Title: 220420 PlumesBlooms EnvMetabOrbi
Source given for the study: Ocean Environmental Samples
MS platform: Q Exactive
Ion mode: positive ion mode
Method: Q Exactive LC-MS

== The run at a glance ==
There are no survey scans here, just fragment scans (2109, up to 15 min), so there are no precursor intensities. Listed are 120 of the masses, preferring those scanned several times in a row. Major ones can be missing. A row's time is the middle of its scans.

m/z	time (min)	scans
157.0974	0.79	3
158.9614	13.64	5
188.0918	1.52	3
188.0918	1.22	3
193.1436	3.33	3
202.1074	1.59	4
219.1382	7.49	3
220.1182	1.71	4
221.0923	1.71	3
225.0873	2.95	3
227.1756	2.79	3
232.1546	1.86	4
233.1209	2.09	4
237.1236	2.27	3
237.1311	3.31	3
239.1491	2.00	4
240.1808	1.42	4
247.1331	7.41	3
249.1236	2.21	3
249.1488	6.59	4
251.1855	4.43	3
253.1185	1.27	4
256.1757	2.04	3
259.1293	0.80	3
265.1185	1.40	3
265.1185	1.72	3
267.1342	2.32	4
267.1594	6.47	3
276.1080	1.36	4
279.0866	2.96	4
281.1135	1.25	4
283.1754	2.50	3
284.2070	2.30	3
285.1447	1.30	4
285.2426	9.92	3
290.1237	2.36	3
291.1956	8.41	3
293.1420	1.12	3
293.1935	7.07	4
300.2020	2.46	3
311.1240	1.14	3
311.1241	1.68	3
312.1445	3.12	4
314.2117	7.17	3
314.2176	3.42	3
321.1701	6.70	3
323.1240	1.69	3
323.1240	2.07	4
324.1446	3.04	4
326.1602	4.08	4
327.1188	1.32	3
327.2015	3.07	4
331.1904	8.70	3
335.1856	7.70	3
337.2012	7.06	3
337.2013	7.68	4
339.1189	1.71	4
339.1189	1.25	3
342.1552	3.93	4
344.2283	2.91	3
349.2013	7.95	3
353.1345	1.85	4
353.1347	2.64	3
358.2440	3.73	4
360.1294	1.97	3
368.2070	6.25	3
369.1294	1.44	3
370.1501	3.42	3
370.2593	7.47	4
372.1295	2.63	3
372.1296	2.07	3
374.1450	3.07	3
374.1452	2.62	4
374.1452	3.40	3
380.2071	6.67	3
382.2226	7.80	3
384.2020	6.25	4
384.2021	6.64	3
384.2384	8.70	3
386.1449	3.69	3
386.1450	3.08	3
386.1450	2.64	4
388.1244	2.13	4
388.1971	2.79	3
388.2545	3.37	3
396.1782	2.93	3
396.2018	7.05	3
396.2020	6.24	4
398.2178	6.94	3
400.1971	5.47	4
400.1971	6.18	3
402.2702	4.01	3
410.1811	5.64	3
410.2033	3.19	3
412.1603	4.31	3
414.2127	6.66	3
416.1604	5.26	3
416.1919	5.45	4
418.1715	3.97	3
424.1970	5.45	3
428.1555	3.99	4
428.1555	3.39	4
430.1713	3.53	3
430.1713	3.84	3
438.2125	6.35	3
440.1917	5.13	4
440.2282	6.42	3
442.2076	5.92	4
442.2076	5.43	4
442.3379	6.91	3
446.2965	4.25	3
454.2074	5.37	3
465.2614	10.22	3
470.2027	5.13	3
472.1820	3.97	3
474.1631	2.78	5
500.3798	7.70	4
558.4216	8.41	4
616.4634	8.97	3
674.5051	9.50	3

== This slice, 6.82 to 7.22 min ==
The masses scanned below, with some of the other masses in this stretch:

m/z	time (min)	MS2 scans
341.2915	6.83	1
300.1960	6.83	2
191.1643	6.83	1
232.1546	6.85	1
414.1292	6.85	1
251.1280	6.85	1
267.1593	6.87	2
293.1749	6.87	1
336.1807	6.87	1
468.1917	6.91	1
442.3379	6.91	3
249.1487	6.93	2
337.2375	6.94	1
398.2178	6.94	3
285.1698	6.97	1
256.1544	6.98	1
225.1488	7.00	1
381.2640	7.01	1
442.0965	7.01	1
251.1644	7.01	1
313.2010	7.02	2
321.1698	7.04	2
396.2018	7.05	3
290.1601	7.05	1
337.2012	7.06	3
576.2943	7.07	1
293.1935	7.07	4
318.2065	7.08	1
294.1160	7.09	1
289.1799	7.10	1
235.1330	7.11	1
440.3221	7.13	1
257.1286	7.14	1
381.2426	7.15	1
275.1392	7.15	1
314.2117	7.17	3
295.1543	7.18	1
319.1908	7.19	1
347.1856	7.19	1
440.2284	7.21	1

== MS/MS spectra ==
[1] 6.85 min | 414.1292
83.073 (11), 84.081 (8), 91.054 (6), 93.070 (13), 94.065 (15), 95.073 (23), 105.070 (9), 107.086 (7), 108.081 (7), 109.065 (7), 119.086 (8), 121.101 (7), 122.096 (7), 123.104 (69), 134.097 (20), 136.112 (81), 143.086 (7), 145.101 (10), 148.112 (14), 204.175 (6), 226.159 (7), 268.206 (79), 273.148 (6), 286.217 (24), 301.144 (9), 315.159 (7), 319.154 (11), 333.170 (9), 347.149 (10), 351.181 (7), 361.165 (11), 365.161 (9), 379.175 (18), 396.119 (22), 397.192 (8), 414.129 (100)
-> Losses from the precursor: H2O to 396.119. Small ions: 148.112 C10H14N+, 145.101 C11H13+, 143.086 C11H11+, 136.112 C9H14N+, 134.097 C9H12N+, 122.096 C8H12N+, 121.101 C9H13+, 119.086 C9H11+, 109.065 C7H9O+, 108.081 C7H10N+, 107.086 C8H11+, 105.070 C8H9+, 94.065 C6H8N+, 93.070 C7H9+, 91.054 C7H7+, 84.081 C5H10N+. Formula: undetermined. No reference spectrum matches.

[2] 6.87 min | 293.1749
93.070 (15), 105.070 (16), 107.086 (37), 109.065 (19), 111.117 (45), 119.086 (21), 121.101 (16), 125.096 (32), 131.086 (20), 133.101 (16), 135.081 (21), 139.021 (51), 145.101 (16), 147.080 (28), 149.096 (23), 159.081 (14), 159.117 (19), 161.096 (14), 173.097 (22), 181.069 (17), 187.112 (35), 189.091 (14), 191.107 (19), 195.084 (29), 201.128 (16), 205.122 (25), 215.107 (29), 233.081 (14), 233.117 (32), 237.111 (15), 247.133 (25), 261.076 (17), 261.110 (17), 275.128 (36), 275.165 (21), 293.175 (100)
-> Ion C17H25O4+, likely [M+H]+ of C17H24O4; structure open.
Fragment ions:
- 93.070 C7H9+
- 105.070 C8H9+
- 107.086 C8H11+
- 109.065 C7H9O+
- 111.117 C8H15+
- 119.086 C9H11+
- 121.101 C9H13+
- 125.096 C8H13O+
- 131.086 C10H11+
- 133.101 C10H13+
- 135.081 C9H11O+
- 145.101 C11H13+
- 147.080 C10H11O+
- 149.096 C10H13O+
- 159.081 C11H11O+
- 159.117 C12H15+
- 161.096 C11H13O+
- 173.097 C12H13O+
- 187.112 C13H15O+
- 189.091 C12H13O2+
- 191.107 C12H15O2+
- 201.128 C14H17O+ (loss of C3H8O3)
- 205.122 C13H17O2+ (loss of C4H8O2)
- 215.107 C14H15O2+
- 233.117 C14H17O3+ (loss of C3H8O)
- 247.133 C15H19O3+ (loss of C2H6O)
- 275.165 C17H23O3+ (loss of H2O)
- 293.175 precursor

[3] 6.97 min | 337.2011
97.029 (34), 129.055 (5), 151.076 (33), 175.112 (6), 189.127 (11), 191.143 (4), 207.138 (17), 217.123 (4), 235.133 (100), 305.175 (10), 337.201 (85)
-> Ion C19H29O5+, likely [M+H]+ of C19H28O5; structure open.
Fragment ions:
- 97.029 C5H5O2+
- 129.055 C6H9O3+
- 151.076 C9H11O2+
- 175.112 C12H15O+
- 189.127 C13H17O+
- 191.143 C13H19O+
- 207.138 C13H19O2+
- 217.123 C14H17O2+
- 235.133 C14H19O3+
- 305.175 C18H25O4+ (loss of CH4O)
- 337.201 precursor

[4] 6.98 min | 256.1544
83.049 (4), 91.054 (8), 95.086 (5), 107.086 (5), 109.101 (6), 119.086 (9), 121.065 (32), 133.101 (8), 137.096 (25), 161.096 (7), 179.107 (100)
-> The ion is C13H22NO4+.
Fragment ions:
- 83.049 C5H7O+
- 91.054 C7H7+
- 95.086 C7H11+
- 107.086 C8H11+
- 109.101 C8H13+
- 119.086 C9H11+
- 121.065 C8H9O+
- 133.101 C10H13+
- 137.096 C9H13O+
- 161.096 C11H13O+
- 179.107 C11H15O2+ (loss of C2H7NO2)

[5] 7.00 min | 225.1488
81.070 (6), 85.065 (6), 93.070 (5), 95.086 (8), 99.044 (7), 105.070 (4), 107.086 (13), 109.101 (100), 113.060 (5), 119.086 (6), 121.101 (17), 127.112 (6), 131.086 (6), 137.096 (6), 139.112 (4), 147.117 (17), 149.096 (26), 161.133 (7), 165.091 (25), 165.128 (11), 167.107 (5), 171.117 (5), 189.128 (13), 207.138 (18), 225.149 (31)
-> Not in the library, but it fragments like 7-methylidene-10-oxo-4-propan-2-ylundec-5-enoic acid (C=C(C=CC(CCC(=O)O)C(C)C)CCC(C)=O) offset by -28.0313 = -C2H4. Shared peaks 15, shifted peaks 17. That gives C13H20O3 ([M+H]+). The link is tentative.
Fragment ions:
- 81.070 C6H9+
- 85.065 C5H9O+
- 93.070 C7H9+
- 95.086 C7H11+
- 99.044 C5H7O2+
- 105.070 C8H9+
- 107.086 C8H11+
- 109.101 C8H13+
- 113.060 C6H9O2+
- 119.086 C9H11+
- 121.101 C9H13+
- 127.112 C8H15O+ (loss of C5H6O2)
- 131.086 C10H11+
- 137.096 C9H13O+ (loss of C4H8O2)
- 139.112 C9H15O+ (loss of C4H6O2)
- 147.117 C11H15+ (loss of C2H6O3)
- 149.096 C10H13O+ (loss of C3H8O2)
- 161.133 C12H17+ (loss of CH2O2 + H2O)
- 165.091 C10H13O2+ (loss of C3H8O)
- 165.128 C11H17O+ (loss of C2H4O2)
- 167.107 C10H15O2+ (loss of C3H6O)
- 171.117 C13H15+ (loss of 3 H2O)
- 189.128 C13H17O+ (loss of 2 H2O)
- 207.138 C13H19O2+ (loss of H2O)
- 225.149 precursor

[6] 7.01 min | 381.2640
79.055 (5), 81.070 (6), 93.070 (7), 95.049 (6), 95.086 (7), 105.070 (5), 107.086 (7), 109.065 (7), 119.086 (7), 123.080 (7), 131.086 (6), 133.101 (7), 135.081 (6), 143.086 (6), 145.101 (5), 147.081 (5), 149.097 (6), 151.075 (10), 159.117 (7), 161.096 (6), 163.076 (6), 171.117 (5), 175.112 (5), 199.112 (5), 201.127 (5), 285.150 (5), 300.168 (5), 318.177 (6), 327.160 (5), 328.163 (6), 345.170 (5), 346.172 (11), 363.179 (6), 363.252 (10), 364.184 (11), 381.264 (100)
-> Ion formula probably C22H37O5+.
Fragment ions:
- 79.055 C6H7+
- 81.070 C6H9+
- 93.070 C7H9+
- 95.049 C6H7O+
- 95.086 C7H11+
- 105.070 C8H9+
- 107.086 C8H11+
- 109.065 C7H9O+
- 119.086 C9H11+
- 123.080 C8H11O+
- 131.086 C10H11+
- 133.101 C10H13+
- 135.081 C9H11O+
- 143.086 C11H11+
- 145.101 C11H13+
- 147.081 C10H11O+
- 149.097 C10H13O+
- 151.075 C9H11O2+
- 159.117 C12H15+
- 161.096 C11H13O+
- 163.076 C10H11O2+
- 171.117 C13H15+
- 175.112 C12H15O+
- 199.112 C14H15O+
- 201.127 C14H17O+
- 363.252 C22H35O4+ (loss of H2O)
- 381.264 precursor

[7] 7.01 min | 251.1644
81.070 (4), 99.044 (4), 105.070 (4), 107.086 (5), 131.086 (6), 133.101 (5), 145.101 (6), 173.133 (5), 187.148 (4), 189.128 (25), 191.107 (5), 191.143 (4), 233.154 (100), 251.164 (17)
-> Ion C15H23O3+, likely [M+H]+ of C15H22O3; structure open.
Fragment ions:
- 81.070 C6H9+
- 99.044 C5H7O2+
- 105.070 C8H9+
- 107.086 C8H11+
- 131.086 C10H11+
- 133.101 C10H13+
- 145.101 C11H13+
- 173.133 C13H17+ (loss of C2H6O3)
- 187.148 C14H19+ (loss of CH2O2 + H2O)
- 189.128 C13H17O+ (loss of C2H6O2)
- 191.107 C12H15O2+ (loss of C3H8O)
- 191.143 C13H19O+ (loss of C2H4O2)
- 233.154 C15H21O2+ (loss of H2O)
- 251.164 precursor

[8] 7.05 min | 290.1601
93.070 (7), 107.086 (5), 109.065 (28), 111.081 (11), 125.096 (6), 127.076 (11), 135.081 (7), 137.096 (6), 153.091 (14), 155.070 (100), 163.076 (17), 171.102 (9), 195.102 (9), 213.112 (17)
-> Ion C13H24NO6+, likely [M+NH4]+ of C13H20O6; structure open.
Fragment ions:
- 93.070 C7H9+
- 107.086 C8H11+
- 109.065 C7H9O+
- 111.081 C7H11O+
- 125.096 C8H13O+
- 127.076 C7H11O2+
- 135.081 C9H11O+
- 137.096 C9H13O+
- 153.091 C9H13O2+
- 155.070 C8H11O3+
- 163.076 C10H11O2+
- 171.102 C9H15O3+
- 195.102 C11H15O3+
- 213.112 C11H17O4+ (loss of C2H7NO2)

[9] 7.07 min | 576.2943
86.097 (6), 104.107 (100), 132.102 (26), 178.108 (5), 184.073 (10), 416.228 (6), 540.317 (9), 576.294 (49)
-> Small ions: 132.102 C6H14NO2+, 104.107 C5H14NO+, 86.097 C5H12N+. Commonly read as 104.107 (choline), though other structures fit. Formula: undetermined. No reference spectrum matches.

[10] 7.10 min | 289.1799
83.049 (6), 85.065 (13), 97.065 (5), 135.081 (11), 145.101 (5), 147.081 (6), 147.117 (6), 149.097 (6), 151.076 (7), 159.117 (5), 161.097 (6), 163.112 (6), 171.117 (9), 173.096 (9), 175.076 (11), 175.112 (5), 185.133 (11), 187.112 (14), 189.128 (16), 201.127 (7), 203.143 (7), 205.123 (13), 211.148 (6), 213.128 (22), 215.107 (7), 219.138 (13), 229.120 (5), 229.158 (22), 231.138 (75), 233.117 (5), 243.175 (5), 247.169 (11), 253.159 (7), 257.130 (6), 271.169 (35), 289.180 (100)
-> The ion is C18H25O3+.
Fragment ions:
- 83.049 C5H7O+
- 85.065 C5H9O+
- 97.065 C6H9O+
- 135.081 C9H11O+
- 145.101 C11H13+
- 147.081 C10H11O+
- 147.117 C11H15+
- 149.097 C10H13O+
- 151.076 C9H11O2+
- 159.117 C12H15+
- 161.097 C11H13O+
- 163.112 C11H15O+
- 171.117 C13H15+
- 173.096 C12H13O+
- 175.076 C11H11O2+
- 175.112 C12H15O+
- 185.133 C14H17+
- 187.112 C13H15O+
- 189.128 C13H17O+
- 201.127 C14H17O+ (loss of C4H8O2)
- 203.143 C14H19O+ (loss of C4H6O2)
- 205.123 C13H17O2+ (loss of C5H8O)
- 211.148 C16H19+ (loss of C2H6O3)
- 213.128 C15H17O+ (loss of C3H8O2)
- 215.107 C14H15O2+ (loss of C4H10O)
- 219.138 C14H19O2+ (loss of C4H6O)
- 229.158 C16H21O+ (loss of C2H4O2)
- 231.138 C15H19O2+ (loss of C3H6O)
- 233.117 C14H17O3+ (loss of C4H8)
- 243.175 C17H23O+ (loss of CH2O2)
- 247.169 C16H23O2+ (loss of C2H2O)
- 253.159 C18H21O+ (loss of 2 H2O)
- 271.169 C18H23O2+ (loss of H2O)
- 289.180 precursor

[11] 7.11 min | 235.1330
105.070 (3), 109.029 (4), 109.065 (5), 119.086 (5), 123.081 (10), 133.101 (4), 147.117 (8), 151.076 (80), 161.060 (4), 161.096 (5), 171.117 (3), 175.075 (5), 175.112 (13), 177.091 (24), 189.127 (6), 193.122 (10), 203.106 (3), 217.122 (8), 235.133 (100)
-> The ion is C14H19O3+.
Fragment ions:
- 105.070 C8H9+
- 109.029 C6H5O2+
- 109.065 C7H9O+
- 119.086 C9H11+
- 123.081 C8H11O+
- 133.101 C10H13+
- 147.117 C11H15+ (loss of C3H4O3)
- 151.076 C9H11O2+ (loss of C5H8O)
- 161.060 C10H9O2+ (loss of C4H10O)
- 161.096 C11H13O+ (loss of C3H6O2)
- 171.117 C13H15+ (loss of CH2O2 + H2O)
- 175.075 C11H11O2+ (loss of C3H8O)
- 175.112 C12H15O+ (loss of C2H4O2)
- 177.091 C11H13O2+ (loss of C3H6O)
- 189.127 C13H17O+ (loss of CH2O2)
- 193.122 C12H17O2+ (loss of C2H2O)
- 203.106 C13H15O2+ (loss of CH4O)
- 217.122 C14H17O2+ (loss of H2O)
- 235.133 precursor

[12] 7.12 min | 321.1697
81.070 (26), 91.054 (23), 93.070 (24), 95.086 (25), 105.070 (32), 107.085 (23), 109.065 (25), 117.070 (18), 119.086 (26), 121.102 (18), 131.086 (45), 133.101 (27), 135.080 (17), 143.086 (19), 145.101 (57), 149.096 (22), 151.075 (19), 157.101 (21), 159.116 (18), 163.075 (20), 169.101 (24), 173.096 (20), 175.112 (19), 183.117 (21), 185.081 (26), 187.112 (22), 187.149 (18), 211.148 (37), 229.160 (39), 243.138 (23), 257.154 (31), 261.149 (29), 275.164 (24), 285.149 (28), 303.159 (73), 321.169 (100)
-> The ion is C18H25O5+.
Fragment ions:
- 81.070 C6H9+
- 91.054 C7H7+
- 93.070 C7H9+
- 95.086 C7H11+
- 105.070 C8H9+
- 107.085 C8H11+
- 109.065 C7H9O+
- 117.070 C9H9+
- 119.086 C9H11+
- 121.102 C9H13+
- 131.086 C10H11+
- 133.101 C10H13+
- 135.080 C9H11O+
- 143.086 C11H11+
- 145.101 C11H13+
- 149.096 C10H13O+
- 151.075 C9H11O2+
- 157.101 C12H13+
- 159.116 C12H15+
- 163.075 C10H11O2+
- 169.101 C13H13+
- 173.096 C12H13O+
- 175.112 C12H15O+
- 183.117 C14H15+
- 185.081 C9H13O4+
- 187.112 C13H15O+
- 187.149 C14H19+
- 211.148 C16H19+
- 229.160 C16H21O+ (loss of C2H4O4)
- 243.138 C16H19O2+ (loss of C2H6O3)
- 257.154 C17H21O2+ (loss of CH2O2 + H2O)
- 261.149 C16H21O3+ (loss of C2H4O2)
- 275.164 C17H23O3+ (loss of CH2O2)
- 285.149 C18H21O3+ (loss of 2 H2O)
- 303.159 C18H23O4+ (loss of H2O)
- 321.169 precursor

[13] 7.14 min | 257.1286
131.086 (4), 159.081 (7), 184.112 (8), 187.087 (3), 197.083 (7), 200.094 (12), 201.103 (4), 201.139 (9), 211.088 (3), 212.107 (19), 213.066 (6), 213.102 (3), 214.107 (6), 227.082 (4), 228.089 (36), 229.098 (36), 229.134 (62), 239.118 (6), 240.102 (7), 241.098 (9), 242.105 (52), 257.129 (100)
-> The ion is C15H17N2O2+.
Fragment ions:
- 131.086 C10H11+
- 159.081 C11H11O+ (loss of C4H6N2O)
- 184.112 C13H14N+ (loss of C2H3NO2)
- 187.087 C11H11N2O+ (loss of C4H6O)
- 197.083 C13H11NO+•
- 200.094 C12H12N2O+•
- 201.103 C12H13N2O+ (loss of C3H4O)
- 201.139 C13H17N2+ (loss of C2O2)
- 211.088 C13H11N2O+ (loss of C2H6O)
- 212.107 C14H14NO+ (loss of CH3NO)
- 213.066 C12H9N2O2+ (loss of C3H8)
- 213.102 C13H13N2O+ (loss of C2H4O)
- 227.082 C13H11N2O2+ (loss of C2H6)
- 228.089 C13H12N2O2+•
- 229.098 C13H13N2O2+ (loss of C2H4)
- 229.134 C14H17N2O+ (loss of CO)
- 239.118 C15H15N2O+ (loss of H2O)
- 240.102 C15H14NO2+ (loss of NH3)
- 241.098 C14H13N2O2+ (loss of CH4)
- 242.105 C14H14N2O2+•
- 257.129 precursor

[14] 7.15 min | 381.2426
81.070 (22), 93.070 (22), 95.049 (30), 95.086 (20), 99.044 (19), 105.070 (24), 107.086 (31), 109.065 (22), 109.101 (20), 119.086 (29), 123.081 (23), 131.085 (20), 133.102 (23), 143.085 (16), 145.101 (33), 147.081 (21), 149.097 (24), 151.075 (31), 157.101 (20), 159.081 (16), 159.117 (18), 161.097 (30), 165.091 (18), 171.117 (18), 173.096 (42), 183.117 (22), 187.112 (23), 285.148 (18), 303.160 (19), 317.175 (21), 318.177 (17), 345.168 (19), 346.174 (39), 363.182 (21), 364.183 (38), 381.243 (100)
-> The ion is C25H33O3+.
Fragment ions:
- 81.070 C6H9+
- 93.070 C7H9+
- 95.049 C6H7O+
- 95.086 C7H11+
- 99.044 C5H7O2+
- 105.070 C8H9+
- 107.086 C8H11+
- 109.065 C7H9O+
- 109.101 C8H13+
- 119.086 C9H11+
- 123.081 C8H11O+
- 131.085 C10H11+
- 133.102 C10H13+
- 143.085 C11H11+
- 145.101 C11H13+
- 147.081 C10H11O+
- 149.097 C10H13O+
- 151.075 C9H11O2+
- 157.101 C12H13+
- 159.081 C11H11O+
- 159.117 C12H15+
- 161.097 C11H13O+
- 165.091 C10H13O2+
- 171.117 C13H15+
- 173.096 C12H13O+
- 183.117 C14H15+
- 187.112 C13H15O+
- 285.148 C18H21O3+ (loss of C7H12)
- 381.243 precursor

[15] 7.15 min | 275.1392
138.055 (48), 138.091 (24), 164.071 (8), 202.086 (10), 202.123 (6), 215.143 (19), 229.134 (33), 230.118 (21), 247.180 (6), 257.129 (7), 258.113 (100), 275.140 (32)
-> Ion C15H19N2O3+, likely [M+H]+ of C15H18N2O3; structure open.
Fragment ions:
- 138.055 C7H8NO2+
- 138.091 C8H12NO+
- 164.071 C9H10NO2+
- 202.086 C12H12NO2+ (loss of C3H7NO)
- 202.123 C13H16NO+ (loss of C2H3NO2)
- 229.134 C14H17N2O+ (loss of CH2O2)
- 230.118 C14H16NO2+ (loss of CH3NO)
- 257.129 C15H17N2O2+ (loss of H2O)
- 258.113 C15H16NO3+ (loss of NH3)
- 275.140 precursor

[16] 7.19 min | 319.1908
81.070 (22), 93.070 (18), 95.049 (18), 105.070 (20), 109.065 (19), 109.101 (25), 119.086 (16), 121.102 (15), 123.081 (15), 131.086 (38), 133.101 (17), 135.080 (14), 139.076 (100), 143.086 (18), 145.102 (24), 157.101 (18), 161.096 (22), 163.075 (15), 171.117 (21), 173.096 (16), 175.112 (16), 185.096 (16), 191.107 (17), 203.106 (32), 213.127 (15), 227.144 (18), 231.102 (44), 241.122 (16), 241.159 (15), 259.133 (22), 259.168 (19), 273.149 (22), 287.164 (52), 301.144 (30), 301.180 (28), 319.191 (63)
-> The ion is C19H27O4+.
Fragment ions:
- 81.070 C6H9+
- 93.070 C7H9+
- 95.049 C6H7O+
- 105.070 C8H9+
- 109.065 C7H9O+
- 109.101 C8H13+
- 119.086 C9H11+
- 121.102 C9H13+
- 123.081 C8H11O+
- 131.086 C10H11+
- 133.101 C10H13+
- 135.080 C9H11O+
- 139.076 C8H11O2+
- 143.086 C11H11+
- 145.102 C11H13+
- 157.101 C12H13+
- 161.096 C11H13O+
- 163.075 C10H11O2+
- 171.117 C13H15+
- 173.096 C12H13O+
- 175.112 C12H15O+
- 185.096 C13H13O+
- 191.107 C12H15O2+
- 203.106 C13H15O2+
- 213.127 C15H17O+
- 227.144 C16H19O+ (loss of C3H8O3)
- 231.102 C14H15O3+ (loss of C5H12O)
- 241.122 C16H17O2+
- 241.159 C17H21O+ (loss of C2H6O3)
- 259.133 C16H19O3+ (loss of C3H8O)
- 273.149 C17H21O3+ (loss of C2H6O)
- 287.164 C18H23O3+ (loss of CH4O)
- 301.180 C19H25O3+ (loss of H2O)
- 319.191 precursor

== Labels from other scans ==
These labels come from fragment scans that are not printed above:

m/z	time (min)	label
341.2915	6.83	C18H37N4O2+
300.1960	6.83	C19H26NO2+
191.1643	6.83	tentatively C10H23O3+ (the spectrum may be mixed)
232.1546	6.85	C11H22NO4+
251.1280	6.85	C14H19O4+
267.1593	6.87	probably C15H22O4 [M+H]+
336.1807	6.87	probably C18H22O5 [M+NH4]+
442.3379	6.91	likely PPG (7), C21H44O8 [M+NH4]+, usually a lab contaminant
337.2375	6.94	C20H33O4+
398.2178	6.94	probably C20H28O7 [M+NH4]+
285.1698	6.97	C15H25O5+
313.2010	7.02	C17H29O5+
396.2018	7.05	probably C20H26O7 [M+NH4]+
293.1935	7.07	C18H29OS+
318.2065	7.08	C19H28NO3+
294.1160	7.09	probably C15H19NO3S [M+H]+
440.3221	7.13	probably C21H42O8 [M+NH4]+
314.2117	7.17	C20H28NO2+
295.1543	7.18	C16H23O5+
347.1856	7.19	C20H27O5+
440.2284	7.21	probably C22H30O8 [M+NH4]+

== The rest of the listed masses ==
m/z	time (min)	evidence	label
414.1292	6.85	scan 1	not assigned
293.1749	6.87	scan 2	probably C17H24O4 [M+H]+
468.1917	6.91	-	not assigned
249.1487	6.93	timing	probably [M+H-H2O]+ of the molecule that gives 267.1593 (C15H22O4)
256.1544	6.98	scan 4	C13H22NO4+
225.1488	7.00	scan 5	probably C13H20O3 [M+H]+
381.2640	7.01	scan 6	tentatively C22H37O5+
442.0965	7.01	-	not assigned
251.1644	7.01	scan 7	probably C15H22O3 [M+H]+
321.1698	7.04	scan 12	C18H25O5+
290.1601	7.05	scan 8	probably C13H20O6 [M+NH4]+
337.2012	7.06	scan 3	probably C19H28O5 [M+H]+
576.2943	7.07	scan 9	not assigned
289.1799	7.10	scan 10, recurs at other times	C18H25O3+ (perhaps background, or a peak's tail)
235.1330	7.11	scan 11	C14H19O3+
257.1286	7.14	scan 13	C15H17N2O2+
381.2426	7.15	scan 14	C25H33O3+
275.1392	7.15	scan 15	probably C15H18N2O3 [M+H]+
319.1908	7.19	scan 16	C19H27O4+

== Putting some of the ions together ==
- At 6.87 min, 2 masses probably come from one molecule, C15H22O4: 267.1593 [M+H]+ and 249.1487 [M+H-H2O]+.